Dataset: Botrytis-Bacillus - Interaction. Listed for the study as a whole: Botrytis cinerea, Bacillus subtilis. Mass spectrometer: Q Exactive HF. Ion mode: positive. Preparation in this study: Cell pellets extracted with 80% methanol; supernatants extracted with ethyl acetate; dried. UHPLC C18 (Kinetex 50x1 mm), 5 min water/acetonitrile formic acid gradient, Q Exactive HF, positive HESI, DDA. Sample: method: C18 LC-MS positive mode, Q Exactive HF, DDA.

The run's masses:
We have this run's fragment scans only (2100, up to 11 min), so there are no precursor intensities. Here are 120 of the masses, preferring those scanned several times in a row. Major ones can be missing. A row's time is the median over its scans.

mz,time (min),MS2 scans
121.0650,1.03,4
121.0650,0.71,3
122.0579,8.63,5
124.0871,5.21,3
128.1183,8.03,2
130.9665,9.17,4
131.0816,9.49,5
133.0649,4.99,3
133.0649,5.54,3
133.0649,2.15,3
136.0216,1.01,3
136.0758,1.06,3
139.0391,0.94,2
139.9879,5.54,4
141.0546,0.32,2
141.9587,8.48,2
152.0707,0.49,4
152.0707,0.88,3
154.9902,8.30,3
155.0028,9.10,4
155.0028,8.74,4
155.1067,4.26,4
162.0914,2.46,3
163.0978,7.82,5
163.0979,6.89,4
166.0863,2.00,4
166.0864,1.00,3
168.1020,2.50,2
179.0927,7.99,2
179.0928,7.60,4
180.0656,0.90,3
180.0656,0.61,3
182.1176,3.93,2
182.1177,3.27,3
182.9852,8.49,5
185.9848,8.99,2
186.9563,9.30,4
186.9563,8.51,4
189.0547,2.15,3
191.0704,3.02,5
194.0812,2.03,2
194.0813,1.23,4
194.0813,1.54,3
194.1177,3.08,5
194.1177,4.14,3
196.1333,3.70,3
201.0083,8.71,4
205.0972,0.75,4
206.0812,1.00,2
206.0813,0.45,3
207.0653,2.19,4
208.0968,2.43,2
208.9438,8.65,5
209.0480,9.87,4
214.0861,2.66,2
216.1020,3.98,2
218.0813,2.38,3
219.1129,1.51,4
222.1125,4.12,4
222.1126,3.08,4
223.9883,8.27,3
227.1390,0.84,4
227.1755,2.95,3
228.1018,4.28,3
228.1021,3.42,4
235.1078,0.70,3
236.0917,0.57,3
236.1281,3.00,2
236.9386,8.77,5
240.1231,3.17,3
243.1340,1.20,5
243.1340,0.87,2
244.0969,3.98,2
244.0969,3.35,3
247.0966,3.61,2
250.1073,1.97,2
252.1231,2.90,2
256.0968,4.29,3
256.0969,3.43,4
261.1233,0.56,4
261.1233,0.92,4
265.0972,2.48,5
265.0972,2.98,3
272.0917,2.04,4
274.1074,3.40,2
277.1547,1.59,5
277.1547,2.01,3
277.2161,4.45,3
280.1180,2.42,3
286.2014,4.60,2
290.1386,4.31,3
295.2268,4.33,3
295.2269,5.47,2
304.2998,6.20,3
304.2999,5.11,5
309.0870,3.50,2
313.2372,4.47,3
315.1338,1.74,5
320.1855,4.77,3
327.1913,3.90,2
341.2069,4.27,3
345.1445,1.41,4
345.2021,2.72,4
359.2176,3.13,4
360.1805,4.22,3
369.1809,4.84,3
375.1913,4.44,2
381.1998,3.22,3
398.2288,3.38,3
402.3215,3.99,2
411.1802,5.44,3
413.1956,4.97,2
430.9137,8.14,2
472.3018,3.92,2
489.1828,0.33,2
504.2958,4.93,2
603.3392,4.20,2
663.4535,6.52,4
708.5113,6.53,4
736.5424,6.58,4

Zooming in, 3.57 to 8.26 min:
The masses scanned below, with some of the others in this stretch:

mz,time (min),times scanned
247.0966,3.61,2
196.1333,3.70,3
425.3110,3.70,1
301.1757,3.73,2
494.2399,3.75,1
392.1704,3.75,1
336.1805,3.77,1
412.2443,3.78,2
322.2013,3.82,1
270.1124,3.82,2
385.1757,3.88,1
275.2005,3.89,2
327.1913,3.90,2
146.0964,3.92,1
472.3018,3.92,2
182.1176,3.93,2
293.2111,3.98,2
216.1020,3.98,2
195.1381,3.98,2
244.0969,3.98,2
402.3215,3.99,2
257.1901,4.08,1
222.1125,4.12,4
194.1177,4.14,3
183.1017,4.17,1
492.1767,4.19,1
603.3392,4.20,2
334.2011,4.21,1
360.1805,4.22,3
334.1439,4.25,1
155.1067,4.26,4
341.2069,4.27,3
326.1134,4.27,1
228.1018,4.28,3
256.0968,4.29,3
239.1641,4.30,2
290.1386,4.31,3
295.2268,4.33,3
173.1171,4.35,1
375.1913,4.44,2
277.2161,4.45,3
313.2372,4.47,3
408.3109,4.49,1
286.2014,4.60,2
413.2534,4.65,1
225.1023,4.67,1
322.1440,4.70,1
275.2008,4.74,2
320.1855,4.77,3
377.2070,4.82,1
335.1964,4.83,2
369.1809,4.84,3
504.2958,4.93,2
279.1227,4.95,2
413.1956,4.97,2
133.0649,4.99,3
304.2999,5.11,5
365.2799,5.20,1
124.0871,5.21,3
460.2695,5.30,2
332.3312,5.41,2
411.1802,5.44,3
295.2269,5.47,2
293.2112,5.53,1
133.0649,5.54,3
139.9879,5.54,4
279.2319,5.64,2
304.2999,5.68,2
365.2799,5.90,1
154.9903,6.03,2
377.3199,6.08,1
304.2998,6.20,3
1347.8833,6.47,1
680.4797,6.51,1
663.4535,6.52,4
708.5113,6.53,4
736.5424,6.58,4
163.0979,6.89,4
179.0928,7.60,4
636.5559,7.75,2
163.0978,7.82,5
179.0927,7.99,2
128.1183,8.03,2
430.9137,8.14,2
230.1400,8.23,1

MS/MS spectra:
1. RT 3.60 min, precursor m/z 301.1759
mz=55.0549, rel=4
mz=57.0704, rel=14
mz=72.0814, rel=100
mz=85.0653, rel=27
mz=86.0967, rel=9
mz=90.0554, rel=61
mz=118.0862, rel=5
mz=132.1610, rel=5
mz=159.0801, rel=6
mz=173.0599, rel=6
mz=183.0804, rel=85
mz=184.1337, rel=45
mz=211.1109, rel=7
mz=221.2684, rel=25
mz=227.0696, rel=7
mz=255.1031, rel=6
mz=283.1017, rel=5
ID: C14H25N2O5+; most likely C14H24N2O5 as [M+H]+. No structure assigned. Confidence 0.93.
Assigned peaks: m/z 55.0549 C4H7+; m/z 57.0704 C4H9+; m/z 72.0814 C4H10N+; m/z 85.0653 C5H9O+; m/z 86.0967 C5H12N+; m/z 90.0554 C3H8NO2+; m/z 118.0862 C5H12NO2+ loss of C9H13NO3; m/z 159.0801 C11H11O+; m/z 173.0599 C11H9O2+; m/z 183.0804 C13H11O+; m/z 184.1337 C10H18NO2+ loss of C4H7NO3

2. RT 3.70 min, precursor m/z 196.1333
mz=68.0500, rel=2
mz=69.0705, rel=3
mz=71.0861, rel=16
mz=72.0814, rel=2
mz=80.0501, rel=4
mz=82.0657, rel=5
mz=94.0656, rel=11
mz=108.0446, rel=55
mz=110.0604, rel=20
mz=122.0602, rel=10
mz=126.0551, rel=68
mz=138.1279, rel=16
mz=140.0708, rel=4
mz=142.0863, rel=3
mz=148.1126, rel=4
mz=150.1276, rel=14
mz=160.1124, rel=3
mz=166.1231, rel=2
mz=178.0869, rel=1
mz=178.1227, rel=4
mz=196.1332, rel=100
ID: Ion formula C11H18NO2+; adduct and structure open. Confidence 1.00.
Assigned peaks: m/z 69.0705 C5H9+ loss of C6H9NO2; m/z 71.0861 C5H11+ loss of C6H7NO2; m/z 80.0501 C5H6N+ loss of C6H12O2; m/z 82.0657 C5H8N+ loss of C6H10O2; m/z 94.0656 C6H8N+ loss of C5H10O2; m/z 108.0446 C6H6NO+ loss of C5H12O; m/z 110.0604 C6H8NO+ loss of C5H10O; m/z 122.0602 C7H8NO+ loss of C4H10O; m/z 126.0551 C6H8NO2+ loss of C5H10; m/z 138.1279 C9H16N+ loss of C2H2O2; m/z 140.0708 C7H10NO2+ loss of C4H8; m/z 142.0863 C7H12NO2+ loss of C4H6; m/z 148.1126 C10H14N+ loss of CH4O2; m/z 150.1276 C10H16N+ loss of CH2O2; m/z 178.1227 C11H16NO+ loss of H2O; m/z 196.1332 precursor

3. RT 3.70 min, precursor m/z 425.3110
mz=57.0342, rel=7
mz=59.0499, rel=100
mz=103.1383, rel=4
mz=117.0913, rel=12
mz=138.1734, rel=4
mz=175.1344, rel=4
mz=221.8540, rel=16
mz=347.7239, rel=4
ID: C21H44O8, seen as [M+H]+; assigned to PPG (7), CC(O)COC(C)COC(C)COC(C)COC(C)COC(C)COC(C)CO. Confidence 0.95. Likely class: Organooxygen compounds.
Assigned peaks: m/z 57.0342 C3H5O+; m/z 59.0499 C3H7O+; m/z 117.0913 C6H13O2+
Chance of each structure for C21H44O8 [M+H]+: PPG (7), CC(O)COC(C)COC(C)COC(C)COC(C)COC(C)COC(C)CO, p=0.95; not listed, p=0.05

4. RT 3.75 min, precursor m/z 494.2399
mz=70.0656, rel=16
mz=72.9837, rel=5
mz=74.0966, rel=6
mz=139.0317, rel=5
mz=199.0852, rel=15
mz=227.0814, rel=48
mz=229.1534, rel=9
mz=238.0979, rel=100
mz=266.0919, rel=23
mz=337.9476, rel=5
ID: Small ions: 74.0966 C4H12N+, 70.0656 C4H8N+. Possible markers: 70.0656 (proline immonium).

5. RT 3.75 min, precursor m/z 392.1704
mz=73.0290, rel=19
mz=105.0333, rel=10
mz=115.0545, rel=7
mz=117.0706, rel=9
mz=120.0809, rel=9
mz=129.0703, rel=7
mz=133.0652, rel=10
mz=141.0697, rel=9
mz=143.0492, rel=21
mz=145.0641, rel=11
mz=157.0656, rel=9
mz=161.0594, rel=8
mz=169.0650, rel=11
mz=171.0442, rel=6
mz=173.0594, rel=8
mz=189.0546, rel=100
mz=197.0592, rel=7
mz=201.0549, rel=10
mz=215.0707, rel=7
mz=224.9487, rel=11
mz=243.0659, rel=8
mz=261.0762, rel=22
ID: Ion formula C20H26NO7+; adduct and structure open. Confidence 0.98.
Assigned peaks: m/z 73.0290 C3H5O2+; m/z 105.0333 C7H5O+; m/z 115.0545 C9H7+; m/z 117.0706 C9H9+; m/z 120.0809 C8H10N+; m/z 129.0703 C10H9+; m/z 133.0652 C9H9O+; m/z 141.0697 C11H9+; m/z 143.0492 C10H7O+; m/z 157.0656 C11H9O+; m/z 161.0594 C10H9O2+; m/z 169.0650 C12H9O+; m/z 171.0442 C11H7O2+; m/z 173.0594 C11H9O2+; m/z 189.0546 C11H9O3+; m/z 197.0592 C13H9O2+ loss of C7H17NO5; m/z 201.0549 C12H9O3+ loss of C8H17NO4; m/z 215.0707 C13H11O3+ loss of C7H15NO4; m/z 243.0659 C14H11O4+ loss of C6H15NO3; m/z 261.0762 C14H13O5+ loss of C6H13NO2

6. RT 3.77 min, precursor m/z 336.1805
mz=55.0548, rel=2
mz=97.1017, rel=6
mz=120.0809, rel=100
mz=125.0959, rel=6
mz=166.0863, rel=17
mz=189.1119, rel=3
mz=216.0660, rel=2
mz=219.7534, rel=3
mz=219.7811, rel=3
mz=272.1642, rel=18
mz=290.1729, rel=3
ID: C18H26NO5+; most likely C18H25NO5 as [M+H]+. No structure assigned. Confidence 0.99.
Assigned peaks: m/z 97.1017 C7H13+; m/z 120.0809 C8H10N+; m/z 125.0959 C8H13O+; m/z 166.0863 C9H12NO2+ loss of C9H14O3; m/z 272.1642 C17H22NO2+ loss of CH2O2 + H2O
Chance of each structure for C18H25NO5 [M+H]+: 9-[[(1S)-1-carboxy-2-phenylethyl]amino]-9-oxononanoic acid, O=C(O)CCCCCCCC(=O)NC(Cc1ccccc1)C(=O)O (in silico), p=0.21; not listed, p=0.79

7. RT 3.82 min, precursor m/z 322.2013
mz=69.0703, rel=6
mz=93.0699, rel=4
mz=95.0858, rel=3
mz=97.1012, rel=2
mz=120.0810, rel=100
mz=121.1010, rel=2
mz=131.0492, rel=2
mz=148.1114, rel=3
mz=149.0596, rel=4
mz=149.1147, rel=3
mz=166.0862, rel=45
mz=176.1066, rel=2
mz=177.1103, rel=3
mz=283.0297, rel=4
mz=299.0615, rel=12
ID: C18H28NO4+; most likely C18H27NO4 as [M+H]+. No structure assigned. Confidence 0.99.
Assigned peaks: m/z 69.0703 C5H9+; m/z 120.0810 C8H10N+; m/z 166.0862 C9H12NO2+ loss of C9H16O2

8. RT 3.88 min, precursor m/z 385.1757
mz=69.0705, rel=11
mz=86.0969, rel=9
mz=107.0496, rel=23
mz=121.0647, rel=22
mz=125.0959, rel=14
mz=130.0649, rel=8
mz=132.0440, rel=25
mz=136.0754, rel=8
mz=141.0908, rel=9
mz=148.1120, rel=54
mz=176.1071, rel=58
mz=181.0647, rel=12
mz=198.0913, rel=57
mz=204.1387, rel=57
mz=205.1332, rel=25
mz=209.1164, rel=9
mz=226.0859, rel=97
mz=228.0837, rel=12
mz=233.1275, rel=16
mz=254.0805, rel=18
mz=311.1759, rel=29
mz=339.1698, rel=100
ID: C21H25N2O5+; most likely C21H24N2O5 as [M+H]+. No structure assigned. Confidence 0.98.
Assigned peaks: m/z 69.0705 C5H9+; m/z 86.0969 C5H12N+; m/z 107.0496 C7H7O+; m/z 121.0647 C8H9O+; m/z 125.0959 C8H13O+; m/z 130.0649 C9H8N+; m/z 132.0440 C8H6NO+; m/z 136.0754 C8H10NO+; m/z 141.0908 C8H13O2+; m/z 148.1120 C10H14N+; m/z 176.1071 C11H14NO+; m/z 181.0647 C13H9O+; m/z 198.0913 C13H12NO+ loss of C8H13NO4; m/z 204.1387 C13H18NO+ loss of C8H7NO4; m/z 205.1332 C12H17N2O+ loss of C9H8O4; m/z 226.0859 C14H12NO2+ loss of C7H13NO3; m/z 311.1759 C19H23N2O2+ loss of C2H2O3

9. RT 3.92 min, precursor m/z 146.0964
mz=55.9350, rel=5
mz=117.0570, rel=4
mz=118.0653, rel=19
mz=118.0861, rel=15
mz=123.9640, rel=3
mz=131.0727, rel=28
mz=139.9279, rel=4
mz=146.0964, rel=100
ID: Ion formula C10H12N+; adduct and structure open. Confidence 1.00.
Assigned peaks: m/z 117.0570 C8H7N+•; m/z 118.0653 C8H8N+ loss of C2H4; m/z 131.0727 C9H9N+•; m/z 146.0964 precursor
Chance of each structure for C10H11N [M+H]+: 3-ethyl-1H-indole, CCc1c[nH]c2ccccc12, p=0.24; not listed, p=0.76

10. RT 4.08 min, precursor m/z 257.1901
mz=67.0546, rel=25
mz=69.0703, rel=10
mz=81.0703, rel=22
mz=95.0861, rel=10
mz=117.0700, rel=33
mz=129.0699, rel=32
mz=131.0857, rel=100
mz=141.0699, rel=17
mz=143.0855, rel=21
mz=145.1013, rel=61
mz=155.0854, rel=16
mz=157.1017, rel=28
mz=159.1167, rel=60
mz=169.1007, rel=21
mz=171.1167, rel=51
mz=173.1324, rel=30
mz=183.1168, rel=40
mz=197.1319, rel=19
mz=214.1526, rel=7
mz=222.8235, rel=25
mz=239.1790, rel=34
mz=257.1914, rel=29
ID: Ion formula C18H25O+; adduct and structure open. Confidence 1.00.
Assigned peaks: m/z 67.0546 C5H7+ loss of C13H18O; m/z 69.0703 C5H9+ loss of C13H16O; m/z 81.0703 C6H9+ loss of C12H16O; m/z 95.0861 C7H11+ loss of C11H14O; m/z 117.0700 C9H9+ loss of C9H16O; m/z 129.0699 C10H9+ loss of C8H16O; m/z 131.0857 C10H11+ loss of C8H14O; m/z 141.0699 C11H9+ loss of C7H16O; m/z 143.0855 C11H11+ loss of C7H14O; m/z 145.1013 C11H13+ loss of C7H12O; m/z 155.0854 C12H11+ loss of C6H14O; m/z 157.1017 C12H13+ loss of C6H12O; m/z 159.1167 C12H15+ loss of C6H10O; m/z 169.1007 C13H13+ loss of C5H12O; m/z 171.1167 C13H15+ loss of C5H10O; m/z 173.1324 C13H17+ loss of C5H8O; m/z 183.1168 C14H15+ loss of C4H10O; m/z 239.1790 C18H23+ loss of H2O; m/z 257.1914 precursor

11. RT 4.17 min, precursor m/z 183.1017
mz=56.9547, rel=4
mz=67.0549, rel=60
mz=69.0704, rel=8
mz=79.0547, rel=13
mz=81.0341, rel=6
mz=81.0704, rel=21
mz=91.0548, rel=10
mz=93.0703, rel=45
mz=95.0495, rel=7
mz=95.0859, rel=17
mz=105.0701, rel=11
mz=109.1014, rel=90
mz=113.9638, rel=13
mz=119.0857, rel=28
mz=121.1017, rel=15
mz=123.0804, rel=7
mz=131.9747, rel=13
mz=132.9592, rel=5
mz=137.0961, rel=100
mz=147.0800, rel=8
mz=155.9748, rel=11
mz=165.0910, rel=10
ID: Level 3: related to the [M+H-H2O]+ ion of Azelaic acid, O=C(O)CCCCCCCC(=O)O, with +C (+12.0000 Da). That gives C10H15O3+. The formula is firmer than the structure.
Assigned peaks: m/z 67.0549 C5H7+ loss of C5H8O3; m/z 69.0704 C5H9+ loss of C5H6O3; m/z 79.0547 C6H7+ loss of C4H8O3; m/z 81.0341 C5H5O+ loss of C5H10O2; m/z 81.0704 C6H9+ loss of C4H6O3; m/z 91.0548 C7H7+ loss of C3H8O3; m/z 93.0703 C7H9+ loss of C3H6O3; m/z 95.0495 C6H7O+ loss of C4H8O2; m/z 95.0859 C7H11+ loss of C3H4O3; m/z 105.0701 C8H9+ loss of C2H6O3; m/z 109.1014 C8H13+ loss of C2H2O3; m/z 119.0857 C9H11+ loss of CH2O2 + H2O; m/z 123.0804 C8H11O+ loss of C2H4O2; m/z 137.0961 C9H13O+ loss of CH2O2; m/z 147.0800 C10H11O+ loss of 2 H2O

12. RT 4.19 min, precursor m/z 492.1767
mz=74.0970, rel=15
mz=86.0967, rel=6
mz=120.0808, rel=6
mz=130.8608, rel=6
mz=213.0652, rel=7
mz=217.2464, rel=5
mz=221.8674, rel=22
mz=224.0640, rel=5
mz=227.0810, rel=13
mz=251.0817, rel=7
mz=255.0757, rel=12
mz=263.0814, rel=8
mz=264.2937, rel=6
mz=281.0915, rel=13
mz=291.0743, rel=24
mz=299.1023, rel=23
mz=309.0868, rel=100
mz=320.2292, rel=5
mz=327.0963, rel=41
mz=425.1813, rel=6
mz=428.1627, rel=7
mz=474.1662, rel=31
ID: C26H26N3O7+; most likely C26H25N3O7 as [M+H]+. No structure assigned. Confidence 0.97. Likely class: Carboxylic acids and derivatives.
Assigned peaks: m/z 74.0970 C4H12N+; m/z 86.0967 C5H12N+; m/z 120.0808 C8H10N+; m/z 251.0817 C15H11N2O2+; m/z 263.0814 C16H11N2O2+; m/z 291.0743 C14H13NO6+•; m/z 299.1023 C16H15N2O4+ loss of C10H11NO3; m/z 309.0868 C17H13N2O4+ loss of C9H13NO3; m/z 428.1627 C25H22N3O4+ loss of CH2O2 + H2O; m/z 474.1662 C26H24N3O6+ loss of H2O

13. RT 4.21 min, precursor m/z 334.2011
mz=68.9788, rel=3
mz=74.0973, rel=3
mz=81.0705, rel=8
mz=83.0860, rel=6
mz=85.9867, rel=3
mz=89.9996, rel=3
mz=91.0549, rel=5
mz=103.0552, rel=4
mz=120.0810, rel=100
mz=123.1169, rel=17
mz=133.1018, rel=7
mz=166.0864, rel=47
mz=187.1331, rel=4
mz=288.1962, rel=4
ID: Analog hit: 3-hydroxyundecanoyl phenylalanine | CCCCCCCCC(O)CC(=O)NC(Cc1ccccc1)C(=O)O | [M+H]+ | delta -16.0313 | -CH4. Formula C19H27NO4, [M+H]+. The scaffold is a hypothesis.
Assigned peaks: m/z 81.0705 C6H9+; m/z 83.0860 C6H11+; m/z 91.0549 C7H7+; m/z 120.0810 C8H10N+; m/z 133.1018 C10H13+; m/z 166.0864 C9H12NO2+ loss of C10H16O2; m/z 288.1962 C18H26NO2+ loss of CH2O2

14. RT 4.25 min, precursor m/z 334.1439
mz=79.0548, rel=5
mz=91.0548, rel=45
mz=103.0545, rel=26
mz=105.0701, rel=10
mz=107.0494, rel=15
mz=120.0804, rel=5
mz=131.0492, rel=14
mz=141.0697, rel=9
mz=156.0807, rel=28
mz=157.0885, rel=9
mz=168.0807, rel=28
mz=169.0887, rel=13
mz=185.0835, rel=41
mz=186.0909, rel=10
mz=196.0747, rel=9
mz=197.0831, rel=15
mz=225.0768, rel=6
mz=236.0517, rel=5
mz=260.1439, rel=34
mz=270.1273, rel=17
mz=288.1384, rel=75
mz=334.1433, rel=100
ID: Ion formula C21H20NO3+; adduct and structure open. Confidence 1.00.
Assigned peaks: m/z 79.0548 C6H7+; m/z 91.0548 C7H7+; m/z 103.0545 C8H7+; m/z 105.0701 C8H9+; m/z 107.0494 C7H7O+; m/z 120.0804 C8H10N+; m/z 131.0492 C9H7O+; m/z 141.0697 C11H9+ loss of C10H11NO3; m/z 156.0807 C11H10N+ loss of C10H10O3; m/z 157.0885 C11H11N+•; m/z 168.0807 C12H10N+ loss of C9H10O3; m/z 169.0887 C12H11N+•; m/z 185.0835 C12H11NO+•; m/z 186.0909 C12H12NO+ loss of C9H8O2; m/z 197.0831 C13H11NO+•; m/z 260.1439 C19H18N+ loss of C2H2O3; m/z 270.1273 C20H16N+ loss of CH2O2 + H2O; m/z 288.1384 C20H18NO+ loss of CH2O2; m/z 334.1433 precursor

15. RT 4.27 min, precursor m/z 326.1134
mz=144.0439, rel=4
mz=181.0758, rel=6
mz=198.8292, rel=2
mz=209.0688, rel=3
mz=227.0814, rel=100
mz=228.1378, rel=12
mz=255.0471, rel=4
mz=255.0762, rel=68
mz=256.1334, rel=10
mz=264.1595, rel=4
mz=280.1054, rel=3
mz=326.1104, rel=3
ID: C17H16N3O4+; most likely C17H15N3O4 as [M+H]+. No structure assigned. Confidence 1.00.
Assigned peaks: m/z 181.0758 C12H9N2+ loss of C5H7NO4; m/z 227.0814 C13H11N2O2+ loss of C4H5NO2; m/z 255.0762 C14H11N2O3+ loss of C3H5NO; m/z 326.1104 precursor
Chance of each structure for C17H15N3O4 [M+H]+: CC(=O)c1nc(C(=O)NC(C)C(=O)O)cc2c1[nH]c1ccccc12 (in silico), p=0.21; not listed, p=0.79

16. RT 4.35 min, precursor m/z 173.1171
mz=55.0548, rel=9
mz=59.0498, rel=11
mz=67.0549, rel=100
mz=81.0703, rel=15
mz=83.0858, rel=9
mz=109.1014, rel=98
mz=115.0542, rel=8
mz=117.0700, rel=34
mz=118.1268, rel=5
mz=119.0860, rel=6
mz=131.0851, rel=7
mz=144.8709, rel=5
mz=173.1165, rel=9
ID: Ion formula C9H17O3+; adduct and structure open. Confidence 1.00.
Assigned peaks: m/z 55.0548 C4H7+ loss of C5H10O3; m/z 59.0498 C3H7O+ loss of C6H10O2; m/z 67.0549 C5H7+ loss of C4H10O3; m/z 81.0703 C6H9+ loss of C3H8O3; m/z 83.0858 C6H11+ loss of C3H6O3; m/z 109.1014 C8H13+ loss of CH2O2 + H2O; m/z 119.0860 C9H11+ loss of 3 H2O; m/z 173.1165 precursor

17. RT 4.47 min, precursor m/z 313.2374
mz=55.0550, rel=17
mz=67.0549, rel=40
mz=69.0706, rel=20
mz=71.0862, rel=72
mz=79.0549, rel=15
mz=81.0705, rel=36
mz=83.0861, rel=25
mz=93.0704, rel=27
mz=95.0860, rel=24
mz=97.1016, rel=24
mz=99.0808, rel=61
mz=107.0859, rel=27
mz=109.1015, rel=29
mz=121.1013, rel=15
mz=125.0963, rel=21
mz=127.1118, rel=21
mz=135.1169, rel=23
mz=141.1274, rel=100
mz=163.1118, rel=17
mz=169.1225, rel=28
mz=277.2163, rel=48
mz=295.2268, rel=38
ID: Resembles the [M+H]+ spectrum of FA 18:2;O (m/z 297.2424); the precursor differs by +O. Likely C18H32O4, observed as [M+H]+. Most simply an extra oxygen (hydroxylated or oxidized form), position undetermined. The link is tentative.
Assigned peaks: m/z 55.0550 C4H7+; m/z 67.0549 C5H7+; m/z 69.0706 C5H9+; m/z 71.0862 C5H11+; m/z 79.0549 C6H7+; m/z 81.0705 C6H9+; m/z 83.0861 C6H11+; m/z 93.0704 C7H9+; m/z 95.0860 C7H11+; m/z 97.1016 C7H13+; m/z 99.0808 C6H11O+; m/z 107.0859 C8H11+; m/z 109.1015 C8H13+; m/z 121.1013 C9H13+ loss of C9H20O4; m/z 125.0963 C8H13O+ loss of C10H20O3; m/z 127.1118 C8H15O+ loss of C10H18O3; m/z 135.1169 C10H15+ loss of C8H18O4; m/z 163.1118 C11H15O+; m/z 169.1225 C10H17O2+ loss of C8H16O2; m/z 277.2163 C18H29O2+ loss of 2 H2O; m/z 295.2268 C18H31O3+ loss of H2O

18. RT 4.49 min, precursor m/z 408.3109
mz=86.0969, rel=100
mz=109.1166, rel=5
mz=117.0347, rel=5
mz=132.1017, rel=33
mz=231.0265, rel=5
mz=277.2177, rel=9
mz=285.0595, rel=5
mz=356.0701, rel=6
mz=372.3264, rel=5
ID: C24H42NO4+; most likely C24H41NO4 as [M+H]+. No structure assigned. Confidence 0.80.
Assigned peaks: m/z 86.0969 C5H12N+; m/z 117.0347 C8H5O+; m/z 132.1017 C6H14NO2+; m/z 277.2177 C18H29O2+ loss of C6H13NO2

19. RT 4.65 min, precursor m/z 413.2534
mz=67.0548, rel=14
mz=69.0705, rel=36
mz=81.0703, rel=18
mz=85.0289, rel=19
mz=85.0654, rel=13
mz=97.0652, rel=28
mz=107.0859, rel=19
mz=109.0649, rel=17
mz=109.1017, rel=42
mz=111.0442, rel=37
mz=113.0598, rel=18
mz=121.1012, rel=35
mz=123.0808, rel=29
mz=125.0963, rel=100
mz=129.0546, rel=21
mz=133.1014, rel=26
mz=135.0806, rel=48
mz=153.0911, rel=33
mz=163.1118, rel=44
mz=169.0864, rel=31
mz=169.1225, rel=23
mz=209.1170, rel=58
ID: C22H37O7+; most likely C22H36O7 as [M+H]+. No structure assigned. Confidence 0.84.
Assigned peaks: m/z 67.0548 C5H7+; m/z 69.0705 C5H9+; m/z 81.0703 C6H9+; m/z 85.0289 C4H5O2+; m/z 85.0654 C5H9O+; m/z 97.0652 C6H9O+; m/z 107.0859 C8H11+; m/z 109.0649 C7H9O+; m/z 109.1017 C8H13+; m/z 111.0442 C6H7O2+; m/z 113.0598 C6H9O2+; m/z 121.1012 C9H13+; m/z 123.0808 C8H11O+; m/z 125.0963 C8H13O+; m/z 129.0546 C6H9O3+; m/z 133.1014 C10H13+; m/z 135.0806 C9H11O+; m/z 153.0911 C9H13O2+; m/z 163.1118 C11H15O+; m/z 169.0864 C9H13O3+; m/z 169.1225 C10H17O2+; m/z 209.1170 C12H17O3+

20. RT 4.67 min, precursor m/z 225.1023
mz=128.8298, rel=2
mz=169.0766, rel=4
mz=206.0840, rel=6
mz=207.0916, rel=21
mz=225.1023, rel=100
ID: Ion formula C14H13N2O+; adduct and structure open. Confidence 1.00.
Assigned peaks: m/z 169.0766 C11H9N2+ loss of C3H4O; m/z 206.0840 C14H10N2+•; m/z 207.0916 C14H11N2+ loss of H2O; m/z 225.1023 precursor

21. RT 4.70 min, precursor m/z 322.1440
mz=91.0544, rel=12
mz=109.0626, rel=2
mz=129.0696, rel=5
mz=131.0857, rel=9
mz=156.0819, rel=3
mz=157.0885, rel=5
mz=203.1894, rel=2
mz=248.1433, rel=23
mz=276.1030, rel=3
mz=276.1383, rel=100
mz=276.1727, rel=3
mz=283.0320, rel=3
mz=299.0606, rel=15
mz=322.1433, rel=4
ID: C20H20NO3+; most likely C20H19NO3 as [M+H]+. No structure assigned. Confidence 0.94.
Assigned peaks: m/z 91.0544 C7H7+; m/z 129.0696 C10H9+ loss of C10H11NO3; m/z 131.0857 C10H11+ loss of C10H9NO3; m/z 248.1433 C18H18N+ loss of C2H2O3; m/z 276.1383 C19H18NO+ loss of CH2O2; m/z 322.1433 precursor

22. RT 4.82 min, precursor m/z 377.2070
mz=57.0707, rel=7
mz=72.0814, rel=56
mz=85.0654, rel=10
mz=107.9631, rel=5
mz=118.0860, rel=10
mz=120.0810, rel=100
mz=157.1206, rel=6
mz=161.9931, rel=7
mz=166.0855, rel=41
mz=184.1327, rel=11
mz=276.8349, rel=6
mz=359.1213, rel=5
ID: C20H29N2O5+; most likely C20H28N2O5 as [M+H]+. No structure assigned. Confidence 0.99.
Assigned peaks: m/z 57.0707 C4H9+; m/z 72.0814 C4H10N+; m/z 85.0654 C5H9O+; m/z 118.0860 C5H12NO2+; m/z 120.0810 C8H10N+; m/z 184.1327 C10H18NO2+ loss of C10H11NO3

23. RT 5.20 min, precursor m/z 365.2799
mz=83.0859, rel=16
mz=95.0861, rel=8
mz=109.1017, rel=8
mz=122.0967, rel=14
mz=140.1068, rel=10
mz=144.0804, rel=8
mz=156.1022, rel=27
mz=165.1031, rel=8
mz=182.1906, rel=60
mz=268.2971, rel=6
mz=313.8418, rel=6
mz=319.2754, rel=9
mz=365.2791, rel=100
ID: Ion formula C21H37N2O3+; adduct and structure open. Confidence 0.99.
Assigned peaks: m/z 83.0859 C6H11+; m/z 95.0861 C7H11+; m/z 109.1017 C8H13+; m/z 122.0967 C8H12N+; m/z 140.1068 C8H14NO+; m/z 144.0804 C10H10N+; m/z 156.1022 C8H14NO2+; m/z 165.1031 C9H13N2O+; m/z 182.1906 C12H24N+ loss of C9H13NO3; m/z 319.2754 C20H35N2O+ loss of CH2O2; m/z 365.2791 precursor

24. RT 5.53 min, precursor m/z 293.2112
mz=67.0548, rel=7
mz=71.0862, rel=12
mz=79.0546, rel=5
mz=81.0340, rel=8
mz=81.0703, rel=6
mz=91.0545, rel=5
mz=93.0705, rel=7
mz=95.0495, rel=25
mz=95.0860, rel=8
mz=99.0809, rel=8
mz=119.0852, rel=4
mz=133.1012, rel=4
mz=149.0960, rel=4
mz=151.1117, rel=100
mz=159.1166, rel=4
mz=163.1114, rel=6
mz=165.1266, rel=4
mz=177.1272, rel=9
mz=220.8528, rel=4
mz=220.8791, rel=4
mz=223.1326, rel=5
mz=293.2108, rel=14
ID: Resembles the [M+H]+ spectrum of FA 18:3;O (m/z 295.2268); the precursor differs by -H2. Likely C18H28O3, observed as [M+H]+. The formula is firmer than the structure.
Assigned peaks: m/z 67.0548 C5H7+; m/z 71.0862 C5H11+; m/z 79.0546 C6H7+; m/z 81.0340 C5H5O+; m/z 81.0703 C6H9+; m/z 91.0545 C7H7+; m/z 93.0705 C7H9+; m/z 95.0495 C6H7O+ loss of C12H22O2; m/z 95.0860 C7H11+ loss of C11H18O3; m/z 99.0809 C6H11O+ loss of C12H18O2; m/z 119.0852 C9H11+ loss of C9H18O3; m/z 133.1012 C10H13+ loss of C8H16O3; m/z 149.0960 C10H13O+ loss of C8H16O2; m/z 151.1117 C10H15O+ loss of C8H14O2; m/z 159.1166 C12H15+ loss of C6H14O3; m/z 163.1114 C11H15O+ loss of C7H14O2; m/z 177.1272 C12H17O+ loss of C6H12O2; m/z 293.2108 precursor

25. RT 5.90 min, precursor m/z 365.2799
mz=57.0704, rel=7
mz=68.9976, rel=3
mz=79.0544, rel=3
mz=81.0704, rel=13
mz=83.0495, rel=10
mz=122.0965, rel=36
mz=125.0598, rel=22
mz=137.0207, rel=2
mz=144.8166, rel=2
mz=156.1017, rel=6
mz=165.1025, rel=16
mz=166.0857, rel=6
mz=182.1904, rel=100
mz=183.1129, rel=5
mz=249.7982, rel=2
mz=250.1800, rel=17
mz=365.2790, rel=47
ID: Ion formula C21H37N2O3+; adduct and structure open. Confidence 0.94.
Assigned peaks: m/z 57.0704 C4H9+; m/z 81.0704 C6H9+; m/z 83.0495 C5H7O+; m/z 122.0965 C8H12N+; m/z 125.0598 C7H9O2+; m/z 156.1017 C8H14NO2+; m/z 165.1025 C9H13N2O+; m/z 166.0857 C9H12NO2+ loss of C12H25NO; m/z 182.1904 C12H24N+ loss of C9H13NO3; m/z 183.1129 C9H15N2O2+ loss of C12H22O; m/z 250.1800 C15H24NO2+ loss of C6H13NO; m/z 365.2790 precursor

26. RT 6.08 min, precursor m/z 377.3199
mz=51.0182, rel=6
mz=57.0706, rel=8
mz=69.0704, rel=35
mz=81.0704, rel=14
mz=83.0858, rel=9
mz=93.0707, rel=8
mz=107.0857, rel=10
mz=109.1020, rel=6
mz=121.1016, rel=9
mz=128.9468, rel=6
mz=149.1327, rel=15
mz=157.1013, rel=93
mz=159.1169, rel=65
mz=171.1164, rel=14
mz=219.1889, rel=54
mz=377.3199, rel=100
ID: Tentative composition C28H41+. Confidence 0.79.
Assigned peaks: m/z 57.0706 C4H9+; m/z 69.0704 C5H9+; m/z 81.0704 C6H9+; m/z 83.0858 C6H11+; m/z 93.0707 C7H9+; m/z 107.0857 C8H11+; m/z 109.1020 C8H13+; m/z 121.1016 C9H13+; m/z 149.1327 C11H17+; m/z 157.1013 C12H13+; m/z 159.1169 C12H15+; m/z 171.1164 C13H15+; m/z 377.3199 precursor
Chance of each structure for C28H44O2 [M+H-2H2O]+: CC(C)C(C)C=CC(C)C1CCC2C3=CC=C4CC(O)C(O)CC4(C)C3CCC21C, p=0.05; CC1=C(C=CC2=CCCC3(C)C2CCC3C(C)C=CC(C)C(C)C)CC(O)CC1O, p=0.05; not listed, p=0.90

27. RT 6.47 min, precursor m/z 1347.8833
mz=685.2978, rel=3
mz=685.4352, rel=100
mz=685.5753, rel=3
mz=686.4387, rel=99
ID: Ion formula C84H126NaO8P2+; adduct and structure open. Another ion of the same compound would help confirm this. Much of the strong signal is not assigned to this ion.

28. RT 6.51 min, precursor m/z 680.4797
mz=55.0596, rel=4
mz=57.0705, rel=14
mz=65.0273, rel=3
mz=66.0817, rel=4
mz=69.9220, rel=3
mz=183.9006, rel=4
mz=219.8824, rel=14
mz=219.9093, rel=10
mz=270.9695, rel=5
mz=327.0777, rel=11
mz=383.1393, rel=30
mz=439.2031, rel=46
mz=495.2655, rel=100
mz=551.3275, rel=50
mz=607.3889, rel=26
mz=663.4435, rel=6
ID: Likely Tris(2,4-di-tert-butylphenyl)phosphate, CC(C)(C)c1ccc(OP(=O)(Oc2ccc(C(C)(C)C)cc2C(C)(C)C)Oc2ccc(C(C)(C)C)cc2C(C)(C)C)c(C(C)(C)C)c1 (C42H63O4P, [M+NH4]+). Confidence 0.81. Likely class: Organic phosphoric acids and derivatives.
Assigned peaks: m/z 57.0705 C4H9+ (piece *C(C)(C)C); m/z 439.2031 C26H32O4P+; m/z 495.2655 C30H40O4P+ loss of C12H27N
Chance of each structure for C42H63O4P [M+NH4]+: Tris(2,4-di-tert-butylphenyl)phosphate, CC(C)(C)c1ccc(OP(=O)(Oc2ccc(C(C)(C)C)cc2C(C)(C)C)Oc2ccc(C(C)(C)C)cc2C(C)(C)C)c(C(C)(C)C)c1, p=0.81; not listed, p=0.19

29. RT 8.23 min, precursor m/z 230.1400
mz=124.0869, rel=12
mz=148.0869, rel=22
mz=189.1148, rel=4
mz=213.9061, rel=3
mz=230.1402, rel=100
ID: Ion formula C12H16N5+; adduct and structure open. Confidence 0.98.
Assigned peaks: m/z 124.0869 C6H10N3+ loss of C6H6N2; m/z 148.0869 C8H10N3+ loss of C4H6N2; m/z 189.1148 C10H13N4+ loss of C2H3N; m/z 230.1402 precursor

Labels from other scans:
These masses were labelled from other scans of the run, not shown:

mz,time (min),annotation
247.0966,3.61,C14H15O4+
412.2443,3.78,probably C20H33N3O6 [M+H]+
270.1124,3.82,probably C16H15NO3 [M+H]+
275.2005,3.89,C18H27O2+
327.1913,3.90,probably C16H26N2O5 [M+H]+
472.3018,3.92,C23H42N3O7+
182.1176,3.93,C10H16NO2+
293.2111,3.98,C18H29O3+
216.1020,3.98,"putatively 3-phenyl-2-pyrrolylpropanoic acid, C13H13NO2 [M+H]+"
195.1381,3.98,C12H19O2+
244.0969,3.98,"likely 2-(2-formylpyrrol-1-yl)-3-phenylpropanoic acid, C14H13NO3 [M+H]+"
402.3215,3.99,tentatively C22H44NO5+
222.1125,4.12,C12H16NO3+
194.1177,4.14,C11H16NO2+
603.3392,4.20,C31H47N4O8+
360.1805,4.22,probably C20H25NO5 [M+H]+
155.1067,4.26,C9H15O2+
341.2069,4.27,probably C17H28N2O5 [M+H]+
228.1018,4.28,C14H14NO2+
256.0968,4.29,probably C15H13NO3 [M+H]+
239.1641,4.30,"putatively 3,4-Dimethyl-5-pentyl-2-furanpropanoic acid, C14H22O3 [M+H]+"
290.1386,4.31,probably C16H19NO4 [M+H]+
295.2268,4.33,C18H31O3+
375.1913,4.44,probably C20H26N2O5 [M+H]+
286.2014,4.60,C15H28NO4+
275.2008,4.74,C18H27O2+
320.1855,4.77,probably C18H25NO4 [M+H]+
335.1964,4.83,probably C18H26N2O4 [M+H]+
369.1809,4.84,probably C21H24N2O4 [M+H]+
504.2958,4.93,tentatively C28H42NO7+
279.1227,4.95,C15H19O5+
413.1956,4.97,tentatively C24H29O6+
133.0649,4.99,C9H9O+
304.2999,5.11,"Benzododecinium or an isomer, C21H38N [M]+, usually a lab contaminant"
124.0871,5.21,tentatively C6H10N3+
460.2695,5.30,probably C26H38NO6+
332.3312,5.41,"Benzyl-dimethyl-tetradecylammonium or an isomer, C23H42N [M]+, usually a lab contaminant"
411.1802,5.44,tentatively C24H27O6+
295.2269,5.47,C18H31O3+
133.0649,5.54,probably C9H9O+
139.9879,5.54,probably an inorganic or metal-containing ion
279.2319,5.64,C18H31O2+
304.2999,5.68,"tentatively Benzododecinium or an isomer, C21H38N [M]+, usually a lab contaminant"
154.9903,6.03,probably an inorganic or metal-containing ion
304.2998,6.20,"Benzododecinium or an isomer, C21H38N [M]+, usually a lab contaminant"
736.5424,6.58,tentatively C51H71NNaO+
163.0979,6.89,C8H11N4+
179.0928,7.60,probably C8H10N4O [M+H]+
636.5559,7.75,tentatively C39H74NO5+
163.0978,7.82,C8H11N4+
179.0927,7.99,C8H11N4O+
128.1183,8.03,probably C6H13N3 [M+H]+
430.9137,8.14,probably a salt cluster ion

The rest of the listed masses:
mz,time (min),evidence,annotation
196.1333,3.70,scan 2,C11H18NO2+
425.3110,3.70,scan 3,"PPG (7), C21H44O8 [M+H]+, usually a lab contaminant"
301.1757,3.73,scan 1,probably C14H24N2O5 [M+H]+
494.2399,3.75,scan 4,unknown
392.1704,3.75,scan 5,C20H26NO7+
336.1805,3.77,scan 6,probably C18H25NO5 [M+H]+
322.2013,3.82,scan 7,probably C18H27NO4 [M+H]+
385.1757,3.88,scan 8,probably C21H24N2O5 [M+H]+
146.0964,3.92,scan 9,C10H12N+
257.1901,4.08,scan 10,C18H25O+
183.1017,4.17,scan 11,C10H15O3+
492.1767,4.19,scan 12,probably C26H25N3O7 [M+H]+
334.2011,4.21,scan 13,probably C19H27NO4 [M+H]+
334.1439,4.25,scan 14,C21H20NO3+
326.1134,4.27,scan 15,probably C17H15N3O4 [M+H]+
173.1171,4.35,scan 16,C9H17O3+
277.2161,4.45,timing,probably [M+H-2H2O]+ of the molecule that gives 313.2372 (C18H32O4)
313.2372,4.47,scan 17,probably C18H32O4 [M+H]+
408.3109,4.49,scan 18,probably C24H41NO4 [M+H]+
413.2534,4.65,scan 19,probably C22H36O7 [M+H]+
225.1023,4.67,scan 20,C14H13N2O+
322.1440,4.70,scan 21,probably C20H19NO3 [M+H]+
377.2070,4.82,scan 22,probably C20H28N2O5 [M+H]+
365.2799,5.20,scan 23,C21H37N2O3+
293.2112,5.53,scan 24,probably C18H28O3 [M+H]+
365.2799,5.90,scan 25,C21H37N2O3+
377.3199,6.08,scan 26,tentatively C28H41+
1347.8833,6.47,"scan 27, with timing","probably [2M+Na]+ of the molecule that gives 680.4797 (likely Tris(2,4-di-tert-butylphenyl)phosphate), usually a lab contaminant"
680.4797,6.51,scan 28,"likely Tris(2,4-di-tert-butylphenyl)phosphate, C42H63O4P [M+NH4]+, usually a lab contaminant"
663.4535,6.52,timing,"probably [M+H]+ of the molecule that gives 680.4797 (likely Tris(2,4-di-tert-butylphenyl)phosphate), usually a lab contaminant"
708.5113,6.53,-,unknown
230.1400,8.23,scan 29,C12H16N5+

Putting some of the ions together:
- At 4.47 min, 2 masses probably come from one molecule, C18H32O4: 313.2372 [M+H]+ and 277.2161 [M+H-2H2O]+.
- At 6.51 min, 3 masses probably come from one molecule, likely Tris(2,4-di-tert-butylphenyl)phosphate (C42H63O4P), usually a lab contaminant: 680.4797 [M+NH4]+, 663.4535 [M+H]+ and 1347.8833 [2M+Na]+.